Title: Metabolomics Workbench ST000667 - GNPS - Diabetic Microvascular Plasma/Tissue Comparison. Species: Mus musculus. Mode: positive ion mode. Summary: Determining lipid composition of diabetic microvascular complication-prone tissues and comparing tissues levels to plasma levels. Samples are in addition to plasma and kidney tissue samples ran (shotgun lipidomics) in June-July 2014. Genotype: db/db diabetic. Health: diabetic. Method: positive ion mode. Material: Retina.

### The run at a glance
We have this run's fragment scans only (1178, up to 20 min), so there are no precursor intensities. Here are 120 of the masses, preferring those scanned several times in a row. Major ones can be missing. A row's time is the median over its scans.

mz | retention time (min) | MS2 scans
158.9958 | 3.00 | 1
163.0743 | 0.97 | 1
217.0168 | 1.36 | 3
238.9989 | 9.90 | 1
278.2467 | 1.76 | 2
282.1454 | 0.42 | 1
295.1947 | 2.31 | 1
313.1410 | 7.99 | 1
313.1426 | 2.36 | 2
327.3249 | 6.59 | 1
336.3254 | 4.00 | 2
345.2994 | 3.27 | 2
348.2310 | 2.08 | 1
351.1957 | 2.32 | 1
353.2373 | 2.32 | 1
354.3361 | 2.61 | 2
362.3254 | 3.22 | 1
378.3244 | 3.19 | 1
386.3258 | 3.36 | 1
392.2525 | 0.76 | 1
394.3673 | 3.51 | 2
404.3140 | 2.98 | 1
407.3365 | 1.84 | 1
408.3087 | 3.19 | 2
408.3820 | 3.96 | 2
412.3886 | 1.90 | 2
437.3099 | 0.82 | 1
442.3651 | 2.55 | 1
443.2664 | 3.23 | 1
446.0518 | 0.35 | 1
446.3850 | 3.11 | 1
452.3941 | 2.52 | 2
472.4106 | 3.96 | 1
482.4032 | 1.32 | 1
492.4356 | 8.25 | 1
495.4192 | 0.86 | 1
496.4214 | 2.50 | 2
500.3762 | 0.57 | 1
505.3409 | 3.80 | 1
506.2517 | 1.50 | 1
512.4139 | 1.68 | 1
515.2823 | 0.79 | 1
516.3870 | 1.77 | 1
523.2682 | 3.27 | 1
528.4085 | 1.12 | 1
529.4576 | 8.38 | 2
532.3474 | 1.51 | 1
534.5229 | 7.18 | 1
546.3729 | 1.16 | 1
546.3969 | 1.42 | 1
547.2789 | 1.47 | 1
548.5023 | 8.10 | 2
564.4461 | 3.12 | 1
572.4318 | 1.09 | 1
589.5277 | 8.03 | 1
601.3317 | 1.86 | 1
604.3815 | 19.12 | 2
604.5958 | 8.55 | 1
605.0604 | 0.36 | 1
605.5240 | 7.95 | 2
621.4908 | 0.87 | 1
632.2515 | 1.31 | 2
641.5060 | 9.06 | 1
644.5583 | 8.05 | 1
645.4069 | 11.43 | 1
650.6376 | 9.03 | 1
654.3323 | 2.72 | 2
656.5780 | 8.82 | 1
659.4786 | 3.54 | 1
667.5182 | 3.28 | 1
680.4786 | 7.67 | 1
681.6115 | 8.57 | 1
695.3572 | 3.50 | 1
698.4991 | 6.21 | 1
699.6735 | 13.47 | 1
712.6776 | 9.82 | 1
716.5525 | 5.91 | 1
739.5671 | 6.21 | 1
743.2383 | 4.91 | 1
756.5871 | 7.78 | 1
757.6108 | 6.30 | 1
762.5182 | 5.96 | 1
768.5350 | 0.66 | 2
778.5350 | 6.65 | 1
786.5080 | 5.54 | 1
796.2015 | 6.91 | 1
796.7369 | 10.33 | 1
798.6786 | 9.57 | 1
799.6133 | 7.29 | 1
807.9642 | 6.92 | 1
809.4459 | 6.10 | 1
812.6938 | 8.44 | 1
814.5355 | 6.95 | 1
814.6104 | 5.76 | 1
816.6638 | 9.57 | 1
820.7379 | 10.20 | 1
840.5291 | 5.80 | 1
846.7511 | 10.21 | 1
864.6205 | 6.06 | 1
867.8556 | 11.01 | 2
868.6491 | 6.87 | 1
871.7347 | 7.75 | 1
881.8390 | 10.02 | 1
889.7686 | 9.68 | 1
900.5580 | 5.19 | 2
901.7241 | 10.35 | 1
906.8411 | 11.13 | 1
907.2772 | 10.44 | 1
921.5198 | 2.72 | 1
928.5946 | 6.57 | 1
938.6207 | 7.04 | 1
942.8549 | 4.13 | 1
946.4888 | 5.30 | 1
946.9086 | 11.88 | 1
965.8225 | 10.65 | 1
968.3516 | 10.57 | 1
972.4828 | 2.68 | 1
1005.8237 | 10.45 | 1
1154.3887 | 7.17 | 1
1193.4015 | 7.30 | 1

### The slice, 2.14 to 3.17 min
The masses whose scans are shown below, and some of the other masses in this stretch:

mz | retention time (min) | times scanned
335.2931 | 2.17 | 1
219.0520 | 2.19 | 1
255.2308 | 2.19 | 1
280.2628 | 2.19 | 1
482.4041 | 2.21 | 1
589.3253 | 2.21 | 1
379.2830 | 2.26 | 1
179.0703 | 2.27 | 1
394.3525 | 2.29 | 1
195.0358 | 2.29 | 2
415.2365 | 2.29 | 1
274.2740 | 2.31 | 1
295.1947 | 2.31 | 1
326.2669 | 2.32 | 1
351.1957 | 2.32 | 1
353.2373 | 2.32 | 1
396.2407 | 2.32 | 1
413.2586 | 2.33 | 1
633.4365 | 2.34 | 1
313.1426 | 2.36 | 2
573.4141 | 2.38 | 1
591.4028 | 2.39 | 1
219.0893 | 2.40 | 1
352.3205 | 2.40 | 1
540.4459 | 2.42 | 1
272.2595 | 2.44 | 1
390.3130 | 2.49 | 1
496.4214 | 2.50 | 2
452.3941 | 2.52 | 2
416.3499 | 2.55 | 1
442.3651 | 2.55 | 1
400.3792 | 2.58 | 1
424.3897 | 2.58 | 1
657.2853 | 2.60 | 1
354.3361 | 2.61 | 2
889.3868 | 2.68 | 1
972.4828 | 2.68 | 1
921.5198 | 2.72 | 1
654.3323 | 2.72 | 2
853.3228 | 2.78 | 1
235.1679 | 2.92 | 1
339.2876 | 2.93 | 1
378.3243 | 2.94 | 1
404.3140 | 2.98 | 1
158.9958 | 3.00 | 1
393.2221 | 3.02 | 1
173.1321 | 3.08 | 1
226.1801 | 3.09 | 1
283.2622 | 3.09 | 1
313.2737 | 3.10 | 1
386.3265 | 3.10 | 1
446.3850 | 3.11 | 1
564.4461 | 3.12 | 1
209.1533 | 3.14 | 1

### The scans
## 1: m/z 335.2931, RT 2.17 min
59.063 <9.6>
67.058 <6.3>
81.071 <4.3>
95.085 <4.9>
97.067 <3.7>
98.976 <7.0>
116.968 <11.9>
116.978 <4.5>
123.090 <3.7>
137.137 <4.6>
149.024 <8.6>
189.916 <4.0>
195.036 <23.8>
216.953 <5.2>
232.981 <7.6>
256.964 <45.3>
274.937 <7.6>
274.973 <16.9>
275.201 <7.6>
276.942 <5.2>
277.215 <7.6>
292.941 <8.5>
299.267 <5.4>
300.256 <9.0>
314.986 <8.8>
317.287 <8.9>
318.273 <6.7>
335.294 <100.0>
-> Ion formula probably C22H39O2+. A better scan would help confirm this.

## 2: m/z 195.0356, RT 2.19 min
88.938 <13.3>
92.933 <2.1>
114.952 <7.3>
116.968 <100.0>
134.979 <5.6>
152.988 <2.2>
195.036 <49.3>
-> Reads as inorganic or metal-containing ion.

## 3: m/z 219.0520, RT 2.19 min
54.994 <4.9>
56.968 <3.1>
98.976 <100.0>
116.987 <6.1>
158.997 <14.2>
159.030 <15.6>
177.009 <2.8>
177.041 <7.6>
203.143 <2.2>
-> Reads as metal adduct ion.

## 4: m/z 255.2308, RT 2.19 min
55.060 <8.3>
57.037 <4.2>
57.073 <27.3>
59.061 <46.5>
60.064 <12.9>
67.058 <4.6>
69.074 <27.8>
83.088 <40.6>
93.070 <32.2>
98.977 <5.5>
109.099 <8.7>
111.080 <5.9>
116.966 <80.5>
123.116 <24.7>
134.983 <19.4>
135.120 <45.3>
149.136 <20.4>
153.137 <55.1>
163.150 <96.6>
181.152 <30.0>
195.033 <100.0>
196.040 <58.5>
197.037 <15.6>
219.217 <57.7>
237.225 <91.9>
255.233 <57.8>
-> Ion formula probably C16H31O2+. Some main peaks are unassigned, so the spectrum may be mixed.

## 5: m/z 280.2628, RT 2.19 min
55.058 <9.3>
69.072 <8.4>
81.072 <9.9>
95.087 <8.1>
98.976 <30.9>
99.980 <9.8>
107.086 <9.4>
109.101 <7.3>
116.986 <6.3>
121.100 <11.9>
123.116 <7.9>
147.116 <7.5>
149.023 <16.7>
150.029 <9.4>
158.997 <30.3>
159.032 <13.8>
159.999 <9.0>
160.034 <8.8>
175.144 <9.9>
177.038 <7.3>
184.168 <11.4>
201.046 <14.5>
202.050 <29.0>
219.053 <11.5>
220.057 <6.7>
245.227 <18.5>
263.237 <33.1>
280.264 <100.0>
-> Precursor loses NH3 to 263.237, H2O + NH3 to 245.227. A weak lead: FA 18:2 amide, C18H33NO, [M+H]+.

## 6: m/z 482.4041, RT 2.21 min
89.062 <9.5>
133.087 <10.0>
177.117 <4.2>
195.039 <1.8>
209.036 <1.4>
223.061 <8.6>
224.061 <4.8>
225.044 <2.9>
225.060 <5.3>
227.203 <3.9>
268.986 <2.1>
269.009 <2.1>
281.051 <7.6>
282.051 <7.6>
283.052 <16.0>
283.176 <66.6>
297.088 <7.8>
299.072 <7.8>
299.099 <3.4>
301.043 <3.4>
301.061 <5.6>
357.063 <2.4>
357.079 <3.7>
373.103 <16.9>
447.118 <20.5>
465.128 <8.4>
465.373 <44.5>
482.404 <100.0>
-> Composition C25H56NO7+; not identified further. A better scan would help confirm this.

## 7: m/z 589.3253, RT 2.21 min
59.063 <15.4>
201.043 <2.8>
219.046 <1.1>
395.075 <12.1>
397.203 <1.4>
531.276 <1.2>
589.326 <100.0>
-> Ion formula probably C35H45N2O6+. Another ion of the same compound would help confirm this.

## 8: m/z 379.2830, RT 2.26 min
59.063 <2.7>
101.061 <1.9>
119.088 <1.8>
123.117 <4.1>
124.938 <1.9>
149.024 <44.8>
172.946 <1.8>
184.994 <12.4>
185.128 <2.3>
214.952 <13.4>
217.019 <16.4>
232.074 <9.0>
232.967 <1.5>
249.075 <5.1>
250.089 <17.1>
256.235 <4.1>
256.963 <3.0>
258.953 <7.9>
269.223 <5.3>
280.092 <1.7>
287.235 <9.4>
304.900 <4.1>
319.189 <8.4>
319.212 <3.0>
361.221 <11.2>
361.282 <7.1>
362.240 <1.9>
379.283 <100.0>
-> Assigned ions: 149.024 C8H5O3+, 123.117 C9H15+, 101.061 C5H9O2+. Ion formula probably C23H39O4+.

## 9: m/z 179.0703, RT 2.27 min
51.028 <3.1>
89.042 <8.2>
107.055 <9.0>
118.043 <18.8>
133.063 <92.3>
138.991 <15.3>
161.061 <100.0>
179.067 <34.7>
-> Precursor loses H2O to 161.061. Ion formula probably C10H11O3+. Another ion of the same compound would help confirm this.

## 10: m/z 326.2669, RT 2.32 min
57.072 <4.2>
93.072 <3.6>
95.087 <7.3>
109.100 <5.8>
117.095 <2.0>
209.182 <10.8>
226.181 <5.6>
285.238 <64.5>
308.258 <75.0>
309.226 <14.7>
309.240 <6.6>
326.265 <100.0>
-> Precursor loses H2O to 308.258. Fragments with one fitting formula: 95.087 C7H11+. No confident formula. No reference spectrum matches.

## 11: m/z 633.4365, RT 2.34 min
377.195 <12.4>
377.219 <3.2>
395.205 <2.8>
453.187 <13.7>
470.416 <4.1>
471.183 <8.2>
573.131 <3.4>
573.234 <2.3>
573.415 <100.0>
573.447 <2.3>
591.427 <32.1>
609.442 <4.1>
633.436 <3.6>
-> Precursor loses C2H2O to 591.427. Candidate ion formulas, none certain: C37H61O8+, score 0.28. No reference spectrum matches.

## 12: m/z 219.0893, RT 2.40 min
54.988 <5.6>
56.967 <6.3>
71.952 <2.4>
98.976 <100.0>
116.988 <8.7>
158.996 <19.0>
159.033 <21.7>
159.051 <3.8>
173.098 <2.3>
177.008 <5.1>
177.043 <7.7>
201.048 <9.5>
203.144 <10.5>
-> Reads as metal adduct ion.

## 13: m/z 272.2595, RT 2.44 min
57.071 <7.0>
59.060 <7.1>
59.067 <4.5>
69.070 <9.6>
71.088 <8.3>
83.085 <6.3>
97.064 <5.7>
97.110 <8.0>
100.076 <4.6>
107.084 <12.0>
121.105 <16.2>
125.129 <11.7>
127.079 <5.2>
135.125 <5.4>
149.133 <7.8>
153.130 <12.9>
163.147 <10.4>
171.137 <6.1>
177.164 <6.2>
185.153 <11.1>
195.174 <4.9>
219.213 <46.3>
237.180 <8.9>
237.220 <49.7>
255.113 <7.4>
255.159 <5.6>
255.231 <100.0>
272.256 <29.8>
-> Fragments with one fitting formula: 83.085 C6H11+, 69.070 C5H9+, 59.060 C2H7N2+. No confident formula. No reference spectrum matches.

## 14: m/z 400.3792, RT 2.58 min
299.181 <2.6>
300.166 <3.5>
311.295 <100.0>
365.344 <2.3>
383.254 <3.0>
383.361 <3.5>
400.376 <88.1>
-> Ion formula probably C24H50NO3+. A better scan would help confirm this.
Ranked candidates for C24H50NO3 [M]+:
  2-hydroxyethyl-dimethyl-(2-octadecanoyloxyethyl)azanium, CCCCCCCCCCCCCCCCCC(=O)OCC[N+](C)(C)CCO, p=0.43
  none of these, p=0.57

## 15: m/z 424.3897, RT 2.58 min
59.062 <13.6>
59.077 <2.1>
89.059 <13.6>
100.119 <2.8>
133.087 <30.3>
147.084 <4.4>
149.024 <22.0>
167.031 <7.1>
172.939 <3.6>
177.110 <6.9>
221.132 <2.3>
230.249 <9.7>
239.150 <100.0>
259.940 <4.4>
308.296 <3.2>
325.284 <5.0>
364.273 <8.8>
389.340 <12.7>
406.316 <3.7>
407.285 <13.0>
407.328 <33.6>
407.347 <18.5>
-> Fragments with one fitting formula: 133.087 C6H13O3+, 89.059 C4H9O2+. Commonly read as 133.087 (polyethylene glycol unit), though other structures fit. No confident formula. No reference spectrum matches.

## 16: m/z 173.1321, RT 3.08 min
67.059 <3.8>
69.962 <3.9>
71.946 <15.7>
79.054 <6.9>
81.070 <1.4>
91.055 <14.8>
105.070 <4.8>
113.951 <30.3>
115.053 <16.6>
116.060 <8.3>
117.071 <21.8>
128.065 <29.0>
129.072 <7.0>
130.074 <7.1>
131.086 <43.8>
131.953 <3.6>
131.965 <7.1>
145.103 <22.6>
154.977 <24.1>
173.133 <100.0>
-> Precursor loses C3H6 to 131.086, C4H8 to 117.071, C5H8 to 105.070. Ion formula probably C13H17+. A better scan would help confirm this.

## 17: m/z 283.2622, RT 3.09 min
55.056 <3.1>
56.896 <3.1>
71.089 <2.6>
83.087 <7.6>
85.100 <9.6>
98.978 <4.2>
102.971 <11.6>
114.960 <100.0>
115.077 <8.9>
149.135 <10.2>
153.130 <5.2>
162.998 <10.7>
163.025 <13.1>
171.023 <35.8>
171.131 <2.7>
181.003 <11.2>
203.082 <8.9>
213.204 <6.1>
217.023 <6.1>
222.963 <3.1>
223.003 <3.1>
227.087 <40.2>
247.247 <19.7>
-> Ion formula probably C18H35O2+. A better scan would help confirm this. Some main peaks are unassigned, so the spectrum may be mixed.

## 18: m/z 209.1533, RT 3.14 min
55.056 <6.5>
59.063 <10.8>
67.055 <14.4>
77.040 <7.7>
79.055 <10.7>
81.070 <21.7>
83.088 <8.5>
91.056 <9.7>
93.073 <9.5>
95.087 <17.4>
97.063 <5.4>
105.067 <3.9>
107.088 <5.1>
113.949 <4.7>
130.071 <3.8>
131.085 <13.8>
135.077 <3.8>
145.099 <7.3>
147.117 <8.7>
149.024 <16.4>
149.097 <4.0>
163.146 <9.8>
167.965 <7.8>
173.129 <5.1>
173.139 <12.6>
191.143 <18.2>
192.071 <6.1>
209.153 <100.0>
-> Precursor loses H2O to 191.143. Composition C13H21O2+; not identified further. A better scan would help confirm this.

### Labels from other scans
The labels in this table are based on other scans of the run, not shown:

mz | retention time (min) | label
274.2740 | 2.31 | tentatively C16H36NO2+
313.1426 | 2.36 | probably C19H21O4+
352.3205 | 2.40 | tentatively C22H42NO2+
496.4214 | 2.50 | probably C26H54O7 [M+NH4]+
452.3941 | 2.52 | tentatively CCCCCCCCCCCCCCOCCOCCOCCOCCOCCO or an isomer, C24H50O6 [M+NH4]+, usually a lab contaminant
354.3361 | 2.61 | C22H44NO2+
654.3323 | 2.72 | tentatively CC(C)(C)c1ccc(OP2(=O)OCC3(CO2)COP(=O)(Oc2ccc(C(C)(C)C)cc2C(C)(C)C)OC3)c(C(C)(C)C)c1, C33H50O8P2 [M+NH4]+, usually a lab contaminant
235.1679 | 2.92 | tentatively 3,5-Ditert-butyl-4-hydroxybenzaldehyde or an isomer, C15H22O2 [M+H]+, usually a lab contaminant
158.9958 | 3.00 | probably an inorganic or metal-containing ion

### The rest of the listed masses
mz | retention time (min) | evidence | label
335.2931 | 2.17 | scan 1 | tentatively C22H39O2+
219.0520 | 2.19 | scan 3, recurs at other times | probably a metal adduct ion (perhaps background, or a peak's tail)
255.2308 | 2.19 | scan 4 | tentatively C16H31O2+ (the spectrum may be mixed)
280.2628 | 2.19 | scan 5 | tentatively FA 18:2 amide, C18H33NO [M+H]+
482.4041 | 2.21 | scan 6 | probably C25H56NO7+, in a PEG-type series, so probably a contaminant
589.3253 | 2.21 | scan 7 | tentatively C35H45N2O6+
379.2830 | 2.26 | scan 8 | tentatively C23H39O4+
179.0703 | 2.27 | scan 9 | tentatively C10H11O3+
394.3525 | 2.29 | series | probably an ethoxylated polymer, in a series with steps of C2H4O
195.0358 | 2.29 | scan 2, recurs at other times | probably an inorganic or metal-containing ion (perhaps background, or a peak's tail)
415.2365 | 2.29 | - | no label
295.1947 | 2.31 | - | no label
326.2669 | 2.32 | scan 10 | no label
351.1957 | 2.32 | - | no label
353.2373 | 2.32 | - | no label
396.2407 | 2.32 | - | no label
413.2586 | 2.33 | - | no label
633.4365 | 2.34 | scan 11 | no label
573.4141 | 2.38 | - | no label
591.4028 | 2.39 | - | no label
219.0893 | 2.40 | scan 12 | probably a metal adduct ion
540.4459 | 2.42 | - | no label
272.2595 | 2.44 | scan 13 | no label
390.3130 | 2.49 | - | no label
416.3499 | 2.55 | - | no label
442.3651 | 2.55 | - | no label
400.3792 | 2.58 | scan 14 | tentatively C24H50NO3+
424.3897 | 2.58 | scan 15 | no label
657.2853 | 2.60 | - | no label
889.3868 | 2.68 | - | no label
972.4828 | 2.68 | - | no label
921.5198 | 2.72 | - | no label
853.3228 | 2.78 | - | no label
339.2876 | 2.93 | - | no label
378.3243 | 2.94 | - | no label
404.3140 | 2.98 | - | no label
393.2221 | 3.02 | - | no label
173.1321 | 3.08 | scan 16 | tentatively C13H17+
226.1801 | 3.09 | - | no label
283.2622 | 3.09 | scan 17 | tentatively C18H35O2+ (the spectrum may be mixed)
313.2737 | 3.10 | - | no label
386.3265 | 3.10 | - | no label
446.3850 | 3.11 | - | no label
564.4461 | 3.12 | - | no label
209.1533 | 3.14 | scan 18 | probably C13H21O2+